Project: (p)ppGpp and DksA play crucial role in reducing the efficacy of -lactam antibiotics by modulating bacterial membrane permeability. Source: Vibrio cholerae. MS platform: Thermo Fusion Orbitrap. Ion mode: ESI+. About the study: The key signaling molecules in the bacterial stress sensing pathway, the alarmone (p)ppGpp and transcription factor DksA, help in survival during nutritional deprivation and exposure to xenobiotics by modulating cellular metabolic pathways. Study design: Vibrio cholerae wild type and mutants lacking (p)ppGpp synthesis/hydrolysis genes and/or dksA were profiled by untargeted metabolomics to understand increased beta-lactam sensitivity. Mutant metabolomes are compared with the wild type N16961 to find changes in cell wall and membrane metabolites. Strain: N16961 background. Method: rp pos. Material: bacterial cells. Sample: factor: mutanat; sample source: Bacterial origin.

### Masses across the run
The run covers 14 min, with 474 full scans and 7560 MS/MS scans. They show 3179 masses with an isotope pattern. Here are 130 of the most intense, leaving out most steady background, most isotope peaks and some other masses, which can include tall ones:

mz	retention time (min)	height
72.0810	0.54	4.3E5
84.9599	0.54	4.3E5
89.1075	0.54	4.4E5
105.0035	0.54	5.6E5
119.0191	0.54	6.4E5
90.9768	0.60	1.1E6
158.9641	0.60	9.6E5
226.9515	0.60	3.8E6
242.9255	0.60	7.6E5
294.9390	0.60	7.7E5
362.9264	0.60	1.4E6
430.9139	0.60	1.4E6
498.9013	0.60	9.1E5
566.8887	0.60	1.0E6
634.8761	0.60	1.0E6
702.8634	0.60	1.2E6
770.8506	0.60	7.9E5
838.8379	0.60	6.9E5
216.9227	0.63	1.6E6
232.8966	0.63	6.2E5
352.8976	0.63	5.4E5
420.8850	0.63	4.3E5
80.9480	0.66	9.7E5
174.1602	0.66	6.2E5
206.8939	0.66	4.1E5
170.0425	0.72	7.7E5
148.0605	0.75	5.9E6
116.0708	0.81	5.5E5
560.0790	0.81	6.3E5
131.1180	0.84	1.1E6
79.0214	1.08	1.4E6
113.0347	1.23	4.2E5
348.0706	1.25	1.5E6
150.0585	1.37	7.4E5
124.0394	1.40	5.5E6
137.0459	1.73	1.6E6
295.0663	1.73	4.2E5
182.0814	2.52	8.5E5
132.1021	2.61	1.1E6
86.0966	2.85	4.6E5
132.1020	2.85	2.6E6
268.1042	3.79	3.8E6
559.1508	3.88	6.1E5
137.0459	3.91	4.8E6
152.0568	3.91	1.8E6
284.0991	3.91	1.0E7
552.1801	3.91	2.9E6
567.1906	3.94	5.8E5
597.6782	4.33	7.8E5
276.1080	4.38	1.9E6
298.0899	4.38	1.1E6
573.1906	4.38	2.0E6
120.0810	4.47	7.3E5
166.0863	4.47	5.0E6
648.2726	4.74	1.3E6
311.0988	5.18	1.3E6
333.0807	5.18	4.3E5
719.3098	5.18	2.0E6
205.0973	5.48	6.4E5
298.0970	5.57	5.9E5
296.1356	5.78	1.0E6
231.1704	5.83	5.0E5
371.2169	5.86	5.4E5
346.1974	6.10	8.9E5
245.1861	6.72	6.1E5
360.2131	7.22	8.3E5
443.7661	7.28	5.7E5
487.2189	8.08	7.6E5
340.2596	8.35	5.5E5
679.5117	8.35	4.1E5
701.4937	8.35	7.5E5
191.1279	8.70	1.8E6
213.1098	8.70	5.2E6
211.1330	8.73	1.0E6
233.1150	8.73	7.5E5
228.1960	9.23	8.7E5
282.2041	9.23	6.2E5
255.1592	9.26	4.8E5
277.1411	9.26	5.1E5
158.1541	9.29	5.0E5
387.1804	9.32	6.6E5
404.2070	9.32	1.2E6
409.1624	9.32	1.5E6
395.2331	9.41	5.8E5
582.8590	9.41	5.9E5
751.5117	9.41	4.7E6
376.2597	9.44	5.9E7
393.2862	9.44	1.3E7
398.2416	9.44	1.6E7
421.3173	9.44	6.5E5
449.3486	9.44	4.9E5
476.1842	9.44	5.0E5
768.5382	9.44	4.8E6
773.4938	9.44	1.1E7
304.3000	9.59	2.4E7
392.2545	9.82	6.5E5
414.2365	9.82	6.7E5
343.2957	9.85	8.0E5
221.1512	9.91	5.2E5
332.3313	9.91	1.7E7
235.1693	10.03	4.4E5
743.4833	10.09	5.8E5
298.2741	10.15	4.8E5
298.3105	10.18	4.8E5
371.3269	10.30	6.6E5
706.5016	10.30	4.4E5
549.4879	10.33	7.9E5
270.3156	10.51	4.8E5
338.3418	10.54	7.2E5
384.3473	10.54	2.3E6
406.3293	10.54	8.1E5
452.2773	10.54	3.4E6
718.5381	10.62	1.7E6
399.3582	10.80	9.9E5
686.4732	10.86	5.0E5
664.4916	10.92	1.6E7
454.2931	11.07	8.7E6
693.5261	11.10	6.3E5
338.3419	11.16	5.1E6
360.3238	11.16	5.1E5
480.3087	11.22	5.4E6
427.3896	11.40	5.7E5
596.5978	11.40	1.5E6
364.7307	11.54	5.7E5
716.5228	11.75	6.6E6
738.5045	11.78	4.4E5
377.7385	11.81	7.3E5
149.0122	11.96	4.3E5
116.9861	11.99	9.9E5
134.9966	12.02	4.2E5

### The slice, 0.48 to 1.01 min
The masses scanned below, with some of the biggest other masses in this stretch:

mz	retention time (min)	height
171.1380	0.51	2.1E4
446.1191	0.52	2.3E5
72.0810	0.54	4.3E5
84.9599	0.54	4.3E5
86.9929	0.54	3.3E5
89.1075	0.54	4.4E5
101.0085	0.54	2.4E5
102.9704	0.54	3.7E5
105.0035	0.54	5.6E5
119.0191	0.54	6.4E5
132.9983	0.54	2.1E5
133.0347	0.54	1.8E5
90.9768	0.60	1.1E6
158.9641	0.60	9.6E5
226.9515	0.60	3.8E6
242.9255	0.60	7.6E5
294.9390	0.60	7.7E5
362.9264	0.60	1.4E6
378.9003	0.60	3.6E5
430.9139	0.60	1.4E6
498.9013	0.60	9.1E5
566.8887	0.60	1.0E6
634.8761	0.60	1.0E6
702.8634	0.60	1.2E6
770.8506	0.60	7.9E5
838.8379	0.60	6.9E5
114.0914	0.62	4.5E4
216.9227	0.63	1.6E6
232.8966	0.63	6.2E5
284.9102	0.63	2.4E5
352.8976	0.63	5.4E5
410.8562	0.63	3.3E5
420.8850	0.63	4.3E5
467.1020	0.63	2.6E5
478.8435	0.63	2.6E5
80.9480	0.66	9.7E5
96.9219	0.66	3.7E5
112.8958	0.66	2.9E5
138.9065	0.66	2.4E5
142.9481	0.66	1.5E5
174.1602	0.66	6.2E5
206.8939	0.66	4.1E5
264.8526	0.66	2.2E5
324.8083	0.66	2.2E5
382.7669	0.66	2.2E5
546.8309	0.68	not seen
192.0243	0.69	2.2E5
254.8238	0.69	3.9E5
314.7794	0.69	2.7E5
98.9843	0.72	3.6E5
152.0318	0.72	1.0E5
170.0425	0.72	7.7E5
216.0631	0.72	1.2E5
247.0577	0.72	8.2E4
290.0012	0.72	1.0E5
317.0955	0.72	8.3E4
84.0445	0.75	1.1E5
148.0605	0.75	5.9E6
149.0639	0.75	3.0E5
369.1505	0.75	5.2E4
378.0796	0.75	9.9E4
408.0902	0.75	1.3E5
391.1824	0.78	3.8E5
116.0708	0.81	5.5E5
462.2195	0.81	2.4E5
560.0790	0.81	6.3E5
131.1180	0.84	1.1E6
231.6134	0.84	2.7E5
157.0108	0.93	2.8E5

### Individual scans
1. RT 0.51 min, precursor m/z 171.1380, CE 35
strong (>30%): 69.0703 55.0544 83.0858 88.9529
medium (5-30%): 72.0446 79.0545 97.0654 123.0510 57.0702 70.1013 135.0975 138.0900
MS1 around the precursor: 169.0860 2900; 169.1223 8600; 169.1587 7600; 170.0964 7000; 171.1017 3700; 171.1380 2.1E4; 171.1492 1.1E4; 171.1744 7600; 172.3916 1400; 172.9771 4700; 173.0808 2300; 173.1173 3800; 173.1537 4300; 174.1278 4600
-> Likely formula C10H18O2 ([M+H]+, ion C10H19O2+). Estimated probability 0.87. The spectrum may be mixed.
Possible structures for C10H18O2 [M+H]+ (probability):
  1-Octen-3-yl acetate, C=CC(CCCCC)OC(C)=O (0.22)
  1,5-dimethyl-4-hexenyl acetate, CC(=O)OC(C)CCC=C(C)C (0.04)
  other (0.74)
Annotated peaks:
  55.0544 = C4H7+
  57.0702 = C4H9+
  69.0703 = C5H9+
  79.0545 = C6H7+
  83.0858 = C6H11+
  97.0654 = C6H9O+

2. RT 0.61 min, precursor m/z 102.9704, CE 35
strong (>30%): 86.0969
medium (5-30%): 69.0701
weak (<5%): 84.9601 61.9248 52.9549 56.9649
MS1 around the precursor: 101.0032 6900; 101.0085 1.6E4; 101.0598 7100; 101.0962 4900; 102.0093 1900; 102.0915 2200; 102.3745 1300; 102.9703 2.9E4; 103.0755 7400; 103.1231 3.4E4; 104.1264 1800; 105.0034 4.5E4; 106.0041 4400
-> Reads as inorganic or metal-containing ion. This scan alone may not settle the call. Estimated probability 0.78. The spectrum may be mixed.

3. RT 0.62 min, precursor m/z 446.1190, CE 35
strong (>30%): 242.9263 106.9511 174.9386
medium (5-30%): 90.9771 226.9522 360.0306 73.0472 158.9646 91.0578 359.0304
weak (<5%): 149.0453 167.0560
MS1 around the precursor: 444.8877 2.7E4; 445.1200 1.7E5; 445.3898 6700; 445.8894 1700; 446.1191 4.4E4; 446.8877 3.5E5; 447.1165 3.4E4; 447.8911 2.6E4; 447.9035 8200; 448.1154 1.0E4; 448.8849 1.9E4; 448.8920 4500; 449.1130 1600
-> Reads as siloxane background ion. This scan alone may not settle the call. Estimated probability 0.93.

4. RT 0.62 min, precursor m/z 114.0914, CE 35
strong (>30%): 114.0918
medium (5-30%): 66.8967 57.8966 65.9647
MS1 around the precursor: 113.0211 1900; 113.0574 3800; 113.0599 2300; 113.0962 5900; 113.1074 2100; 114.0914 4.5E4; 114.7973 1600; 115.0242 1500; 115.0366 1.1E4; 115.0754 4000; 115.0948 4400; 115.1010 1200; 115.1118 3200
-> The ion is C6H12NO+.

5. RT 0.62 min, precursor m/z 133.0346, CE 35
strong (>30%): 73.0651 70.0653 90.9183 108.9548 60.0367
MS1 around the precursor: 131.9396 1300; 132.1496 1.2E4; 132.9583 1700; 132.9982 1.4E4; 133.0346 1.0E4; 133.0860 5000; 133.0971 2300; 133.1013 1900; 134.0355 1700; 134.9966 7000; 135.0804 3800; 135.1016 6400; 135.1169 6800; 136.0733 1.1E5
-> Reads as magnesium adduct ion (MgC3H9O4+). This scan alone may not settle the call. Estimated probability 0.95. The spectrum may be mixed.

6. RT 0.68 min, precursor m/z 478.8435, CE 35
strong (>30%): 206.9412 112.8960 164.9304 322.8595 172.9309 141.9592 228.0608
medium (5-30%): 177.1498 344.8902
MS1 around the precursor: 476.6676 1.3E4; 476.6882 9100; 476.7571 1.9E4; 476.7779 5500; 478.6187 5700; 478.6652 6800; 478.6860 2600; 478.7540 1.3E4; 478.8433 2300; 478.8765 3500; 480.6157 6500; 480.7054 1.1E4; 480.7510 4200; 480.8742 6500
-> Reads as inorganic or metal-containing ion. Estimated probability 0.65. The spectrum may be mixed.

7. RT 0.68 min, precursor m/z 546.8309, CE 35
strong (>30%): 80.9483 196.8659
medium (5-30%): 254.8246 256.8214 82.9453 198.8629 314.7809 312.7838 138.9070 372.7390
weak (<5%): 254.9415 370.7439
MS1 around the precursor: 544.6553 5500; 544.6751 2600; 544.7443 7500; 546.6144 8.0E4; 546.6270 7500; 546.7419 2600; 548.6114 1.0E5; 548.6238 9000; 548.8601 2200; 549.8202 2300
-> Reads as inorganic or metal-containing ion. Estimated probability 0.80.

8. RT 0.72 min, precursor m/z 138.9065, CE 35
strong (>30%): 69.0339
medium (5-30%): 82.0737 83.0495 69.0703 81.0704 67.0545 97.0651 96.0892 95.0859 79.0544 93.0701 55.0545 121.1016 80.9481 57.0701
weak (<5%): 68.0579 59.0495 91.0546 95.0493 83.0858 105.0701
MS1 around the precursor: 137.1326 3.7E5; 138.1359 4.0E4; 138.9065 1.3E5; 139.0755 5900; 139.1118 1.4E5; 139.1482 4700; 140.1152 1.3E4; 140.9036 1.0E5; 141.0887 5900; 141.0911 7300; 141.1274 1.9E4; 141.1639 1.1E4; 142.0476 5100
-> Not annotated. The spectrum may be mixed.

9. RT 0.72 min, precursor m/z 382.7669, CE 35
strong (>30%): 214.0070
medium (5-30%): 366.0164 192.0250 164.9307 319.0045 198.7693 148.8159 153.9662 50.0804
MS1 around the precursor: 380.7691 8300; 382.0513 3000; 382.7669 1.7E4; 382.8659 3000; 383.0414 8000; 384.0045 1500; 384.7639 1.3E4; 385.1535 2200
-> Reads as inorganic or metal-containing ion. This scan alone may not settle the call. Estimated probability 0.78.

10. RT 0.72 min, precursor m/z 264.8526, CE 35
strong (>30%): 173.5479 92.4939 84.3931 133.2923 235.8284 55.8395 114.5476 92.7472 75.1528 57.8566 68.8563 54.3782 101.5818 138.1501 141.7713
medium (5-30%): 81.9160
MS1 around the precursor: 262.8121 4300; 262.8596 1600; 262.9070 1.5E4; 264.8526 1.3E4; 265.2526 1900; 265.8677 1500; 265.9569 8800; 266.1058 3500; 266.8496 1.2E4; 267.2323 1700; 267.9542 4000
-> Reads as inorganic or metal-containing ion. This scan alone may not settle the call. Estimated probability 0.78.

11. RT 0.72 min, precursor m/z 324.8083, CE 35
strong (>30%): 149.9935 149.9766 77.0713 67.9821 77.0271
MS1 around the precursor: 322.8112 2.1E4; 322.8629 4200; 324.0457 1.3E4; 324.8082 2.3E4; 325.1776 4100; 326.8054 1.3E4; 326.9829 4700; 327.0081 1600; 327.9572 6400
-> Reads as inorganic or metal-containing ion. This scan alone may not settle the call. Estimated probability 0.78.

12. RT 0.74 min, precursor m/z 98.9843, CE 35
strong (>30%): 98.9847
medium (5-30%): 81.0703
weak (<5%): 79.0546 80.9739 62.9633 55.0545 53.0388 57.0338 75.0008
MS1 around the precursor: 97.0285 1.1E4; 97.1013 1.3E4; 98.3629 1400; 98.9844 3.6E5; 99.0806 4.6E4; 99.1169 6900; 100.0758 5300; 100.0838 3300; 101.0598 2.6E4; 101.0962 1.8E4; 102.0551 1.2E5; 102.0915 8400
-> The ion is H4O4P+. May be an in-source fragment.

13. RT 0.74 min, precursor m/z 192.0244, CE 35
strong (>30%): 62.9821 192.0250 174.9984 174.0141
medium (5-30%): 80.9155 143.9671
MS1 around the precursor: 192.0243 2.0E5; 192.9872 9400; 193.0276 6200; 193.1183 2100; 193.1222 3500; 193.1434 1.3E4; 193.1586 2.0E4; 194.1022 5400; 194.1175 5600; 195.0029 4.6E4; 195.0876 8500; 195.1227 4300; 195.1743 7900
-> Neutral losses: NH3 to 174.9984, H2O to 174.0141, C5H7NO3 to 62.9821.

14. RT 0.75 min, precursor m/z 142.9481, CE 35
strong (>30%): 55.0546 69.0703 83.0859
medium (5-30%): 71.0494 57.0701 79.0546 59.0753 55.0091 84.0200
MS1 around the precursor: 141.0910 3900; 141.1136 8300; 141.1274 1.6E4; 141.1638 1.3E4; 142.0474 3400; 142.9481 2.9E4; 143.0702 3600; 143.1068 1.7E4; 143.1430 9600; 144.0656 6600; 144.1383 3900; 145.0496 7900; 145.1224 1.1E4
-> No confident match or formula. The spectrum may be mixed.

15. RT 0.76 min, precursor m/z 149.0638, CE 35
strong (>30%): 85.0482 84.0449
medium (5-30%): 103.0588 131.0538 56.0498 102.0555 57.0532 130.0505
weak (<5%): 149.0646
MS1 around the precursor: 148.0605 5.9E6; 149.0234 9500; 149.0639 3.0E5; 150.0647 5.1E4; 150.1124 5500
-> The ion is C5H10NO4+. The selected precursor is its M+1 isotope peak.

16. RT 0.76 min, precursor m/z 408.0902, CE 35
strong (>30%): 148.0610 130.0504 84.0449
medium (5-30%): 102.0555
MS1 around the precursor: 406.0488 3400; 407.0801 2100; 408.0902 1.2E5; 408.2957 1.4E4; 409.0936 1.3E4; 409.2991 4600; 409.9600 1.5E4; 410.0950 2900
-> Candidate ion formulas, none certain: C11H23NO13P+ 0.36; C16H19NNaO10+ 0.29; C22H18NO5S+ 0.24. Fragments with one fitting formula: 148.0610 C5H10NO4+, 130.0504 C5H8NO3+, 102.0555 C4H8NO2+, 84.0449 C4H6NO+.

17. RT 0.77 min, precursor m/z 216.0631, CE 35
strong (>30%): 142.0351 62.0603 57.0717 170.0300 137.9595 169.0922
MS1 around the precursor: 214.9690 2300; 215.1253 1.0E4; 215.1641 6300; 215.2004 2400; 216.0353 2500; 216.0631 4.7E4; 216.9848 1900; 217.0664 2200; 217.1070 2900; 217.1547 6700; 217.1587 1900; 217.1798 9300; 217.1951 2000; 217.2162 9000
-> Ion formula probably C5H15NO6P+. This scan alone may not settle the call.

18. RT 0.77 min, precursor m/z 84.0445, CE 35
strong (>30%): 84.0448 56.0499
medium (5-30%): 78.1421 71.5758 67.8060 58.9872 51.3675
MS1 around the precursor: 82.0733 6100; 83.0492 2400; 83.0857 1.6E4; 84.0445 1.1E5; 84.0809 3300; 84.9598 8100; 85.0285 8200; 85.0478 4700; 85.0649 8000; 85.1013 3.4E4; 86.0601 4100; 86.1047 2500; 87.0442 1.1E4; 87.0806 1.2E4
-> The ion is C4H6NO+. May be an in-source fragment.

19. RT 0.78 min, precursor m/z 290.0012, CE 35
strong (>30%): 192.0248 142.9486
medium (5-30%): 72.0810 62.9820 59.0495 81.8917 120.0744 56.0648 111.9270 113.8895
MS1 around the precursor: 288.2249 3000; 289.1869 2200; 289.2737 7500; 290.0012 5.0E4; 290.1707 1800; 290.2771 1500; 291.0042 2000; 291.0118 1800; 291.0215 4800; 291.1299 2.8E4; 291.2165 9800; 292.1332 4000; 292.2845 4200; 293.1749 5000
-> Candidate ion formulas, none certain: C6H14NO6P2S+ 0.09. Neutral losses: H3PO4 to 192.0248. Fragments with one fitting formula: 72.0810 C4H10N+, 59.0495 C3H7O+.

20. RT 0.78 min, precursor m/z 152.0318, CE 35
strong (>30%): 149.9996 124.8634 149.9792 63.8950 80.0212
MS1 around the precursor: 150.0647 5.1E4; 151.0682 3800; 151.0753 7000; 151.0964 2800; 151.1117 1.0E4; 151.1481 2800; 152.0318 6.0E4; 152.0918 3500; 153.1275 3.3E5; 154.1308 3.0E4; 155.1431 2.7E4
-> Ion formula probably C5H7NNaO3+. This ion alone may not settle the call. Some main peaks are unassigned, so the spectrum may be mixed.

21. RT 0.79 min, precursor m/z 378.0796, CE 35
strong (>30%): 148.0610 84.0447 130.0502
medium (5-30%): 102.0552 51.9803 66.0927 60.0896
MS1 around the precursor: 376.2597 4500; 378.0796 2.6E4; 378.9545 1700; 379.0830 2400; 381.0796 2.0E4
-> Candidate ion formulas, none certain: C21H16NO4S+ 0.58. Assuming C21H16NO4S+: assigned product ions: 130.0502 C5H8NO3+, 84.0447 C4H6NO+.

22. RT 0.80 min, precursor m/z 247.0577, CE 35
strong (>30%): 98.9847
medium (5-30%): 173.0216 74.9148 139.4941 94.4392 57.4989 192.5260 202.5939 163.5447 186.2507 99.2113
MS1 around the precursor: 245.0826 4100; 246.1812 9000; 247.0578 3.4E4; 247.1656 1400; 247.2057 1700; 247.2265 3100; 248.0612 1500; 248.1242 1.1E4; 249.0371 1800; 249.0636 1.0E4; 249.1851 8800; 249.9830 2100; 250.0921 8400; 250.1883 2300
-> [M+H]+ of C6H15O8P; best candidate, uncertain: glycero-3-phospho-(1'-glycerol), O=P(O)(OCC(O)CO)OCC(O)CO. Estimated probability 0.55. Class: Organic phosphoric acids and derivatives.
Possible structures for C6H15O8P [M+H]+ (probability):
  glycero-3-phospho-(1'-glycerol), O=P(O)(OCC(O)CO)OCC(O)CO (0.55)
  O=P(O)(OCC(O)CO)OC(CO)CO (0.14)
  bis(1,3-dihydroxypropan-2-yl) hydrogen phosphate, O=P(O)(OC(CO)CO)OC(CO)CO (0.04)
  other (0.27)
Annotated peaks:
  98.9847 = H4O4P+
  173.0216 = C3H10O6P+

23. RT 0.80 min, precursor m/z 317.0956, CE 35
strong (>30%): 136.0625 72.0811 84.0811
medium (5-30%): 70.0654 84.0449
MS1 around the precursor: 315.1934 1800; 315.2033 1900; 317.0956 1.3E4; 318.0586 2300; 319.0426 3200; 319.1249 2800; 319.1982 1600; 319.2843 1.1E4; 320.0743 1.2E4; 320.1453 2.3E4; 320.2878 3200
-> Ion formula probably C10H18N2NaO8+. This ion alone may not settle the call. Estimated probability 0.88.
Annotated peaks:
  70.0654 = C4H8N+
  72.0811 = C4H10N+
  84.0449 = C4H6NO+
  84.0811 = C5H10N+

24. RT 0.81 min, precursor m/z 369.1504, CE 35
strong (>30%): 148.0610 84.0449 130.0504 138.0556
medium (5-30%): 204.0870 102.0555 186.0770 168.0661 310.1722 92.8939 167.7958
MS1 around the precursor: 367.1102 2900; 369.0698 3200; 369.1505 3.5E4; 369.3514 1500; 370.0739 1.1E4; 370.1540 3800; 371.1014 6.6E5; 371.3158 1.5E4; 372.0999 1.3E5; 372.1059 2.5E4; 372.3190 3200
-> Ion formula probably C13H25N2O10+. Estimated probability 0.50.
Annotated peaks:
  84.0449 = C4H6NO+
  102.0555 = C4H8NO2+
  130.0504 = C5H8NO3+
  138.0556 = C7H8NO2+
  148.0610 = C5H10NO4+
  168.0661 = C8H10NO3+
  186.0770 = C8H12NO4+
  204.0870 = C8H14NO5+

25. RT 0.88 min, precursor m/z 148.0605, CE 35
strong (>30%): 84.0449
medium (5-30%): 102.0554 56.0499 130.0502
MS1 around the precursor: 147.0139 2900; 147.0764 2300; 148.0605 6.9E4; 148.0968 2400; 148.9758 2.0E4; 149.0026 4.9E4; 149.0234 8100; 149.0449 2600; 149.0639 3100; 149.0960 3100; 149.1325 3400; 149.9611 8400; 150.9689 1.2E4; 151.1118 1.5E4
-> The ion is C5H10NO4+. Estimated probability 1.00. Class: Carboxylic acids and derivatives.
Annotated peaks:
  56.0499 = C3H6N+
  84.0449 = C4H6NO+
  102.0554 = C4H8NO2+
  130.0502 = C5H8NO3+

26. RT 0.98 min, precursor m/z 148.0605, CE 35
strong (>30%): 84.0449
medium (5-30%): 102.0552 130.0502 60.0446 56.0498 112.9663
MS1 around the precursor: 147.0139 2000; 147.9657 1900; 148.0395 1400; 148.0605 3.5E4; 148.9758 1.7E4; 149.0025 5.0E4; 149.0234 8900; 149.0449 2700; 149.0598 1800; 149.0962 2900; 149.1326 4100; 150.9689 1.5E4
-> Best structure, with high confidence: glutamic acid, NC(CCC(=O)O)C(=O)O (C5H9NO4, [M+H]+). Estimated probability 0.92. Class: Carboxylic acids and derivatives.
Possible structures for C5H9NO4 [M+H]+ (probability):
  glutamic acid, NC(CCC(=O)O)C(=O)O (0.92)
  other (0.08)
Annotated peaks:
  56.0498 = C3H6N+
  60.0446 = C2H6NO+
  84.0449 = C4H6NO+
  102.0552 = C4H8NO2+
  130.0502 = C5H8NO3+

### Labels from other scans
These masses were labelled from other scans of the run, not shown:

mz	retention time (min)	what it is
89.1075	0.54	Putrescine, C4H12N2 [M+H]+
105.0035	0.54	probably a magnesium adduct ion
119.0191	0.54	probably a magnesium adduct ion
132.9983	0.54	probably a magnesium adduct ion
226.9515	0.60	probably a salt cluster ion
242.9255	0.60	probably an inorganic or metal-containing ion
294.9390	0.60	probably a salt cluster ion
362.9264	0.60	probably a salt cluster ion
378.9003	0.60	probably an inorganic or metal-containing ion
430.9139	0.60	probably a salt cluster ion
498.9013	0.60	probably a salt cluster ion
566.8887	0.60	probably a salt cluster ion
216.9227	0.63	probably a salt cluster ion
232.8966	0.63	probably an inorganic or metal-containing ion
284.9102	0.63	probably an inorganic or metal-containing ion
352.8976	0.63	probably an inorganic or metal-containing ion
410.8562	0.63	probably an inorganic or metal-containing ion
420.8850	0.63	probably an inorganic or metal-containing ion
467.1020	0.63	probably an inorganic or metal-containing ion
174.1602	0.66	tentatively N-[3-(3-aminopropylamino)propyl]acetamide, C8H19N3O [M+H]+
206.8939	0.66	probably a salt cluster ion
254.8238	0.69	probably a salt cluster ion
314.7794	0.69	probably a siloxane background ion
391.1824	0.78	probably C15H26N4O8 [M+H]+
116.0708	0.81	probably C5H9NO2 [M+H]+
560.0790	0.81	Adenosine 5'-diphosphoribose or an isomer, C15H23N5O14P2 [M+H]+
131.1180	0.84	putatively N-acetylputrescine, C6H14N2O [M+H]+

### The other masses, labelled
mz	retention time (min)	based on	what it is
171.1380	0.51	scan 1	probably C10H18O2 [M+H]+ (the spectrum may be mixed)
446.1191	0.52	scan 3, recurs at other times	probably a siloxane background ion (perhaps background, or a peak's tail)
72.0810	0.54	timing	probably [M+H-NH3]+ of the molecule that gives 89.1075 (Putrescine)
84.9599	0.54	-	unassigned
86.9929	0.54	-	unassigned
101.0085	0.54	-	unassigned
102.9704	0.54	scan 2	probably an inorganic or metal-containing ion
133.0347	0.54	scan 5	probably a magnesium adduct ion
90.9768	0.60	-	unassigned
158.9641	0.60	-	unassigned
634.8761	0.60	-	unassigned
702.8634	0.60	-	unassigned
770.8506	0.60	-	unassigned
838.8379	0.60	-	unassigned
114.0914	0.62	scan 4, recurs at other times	probably C6H12NO+ (perhaps background, or a peak's tail)
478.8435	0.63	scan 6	probably an inorganic or metal-containing ion
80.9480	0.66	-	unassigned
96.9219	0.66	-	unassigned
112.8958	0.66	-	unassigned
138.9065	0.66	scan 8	unassigned
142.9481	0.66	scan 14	unassigned
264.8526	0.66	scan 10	probably an inorganic or metal-containing ion
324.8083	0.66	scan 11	probably an inorganic or metal-containing ion
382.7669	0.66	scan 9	probably an inorganic or metal-containing ion
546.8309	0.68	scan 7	probably an inorganic or metal-containing ion (not in the survey scan, so doubtful)
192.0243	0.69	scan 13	unassigned
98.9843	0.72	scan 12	probably H4O4P+
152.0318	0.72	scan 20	tentatively C5H7NNaO3+ (the spectrum may be mixed)
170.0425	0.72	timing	probably [M+Na]+ of the molecule that gives 148.0605 (glutamic acid)
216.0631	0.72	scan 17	tentatively C5H15NO6P+
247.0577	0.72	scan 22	tentatively glycero-3-phospho-(1'-glycerol), C6H15O8P [M+H]+
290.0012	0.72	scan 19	unassigned
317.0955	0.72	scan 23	tentatively C10H18N2NaO8+
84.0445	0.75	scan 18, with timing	C4H6NO+, probably an in-source fragment of the molecule that gives 148.0605 (glutamic acid)
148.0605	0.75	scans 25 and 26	glutamic acid, C5H9NO4 [M+H]+
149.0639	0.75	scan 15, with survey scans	probably an isotope peak of 148.0605
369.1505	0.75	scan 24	tentatively C13H25N2O10+
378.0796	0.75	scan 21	unassigned
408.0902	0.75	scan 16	unassigned
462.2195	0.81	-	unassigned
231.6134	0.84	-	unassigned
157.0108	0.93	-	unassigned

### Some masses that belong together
- At 0.54 min, 2 masses probably come from one molecule, Putrescine (C4H12N2): 89.1075 [M+H]+ and 72.0810 [M+H-NH3]+.
- At 0.75 min, 3 masses probably come from one molecule, glutamic acid (C5H9NO4): 148.0605 [M+H]+, 170.0425 [M+Na]+ and 84.0445 fragment.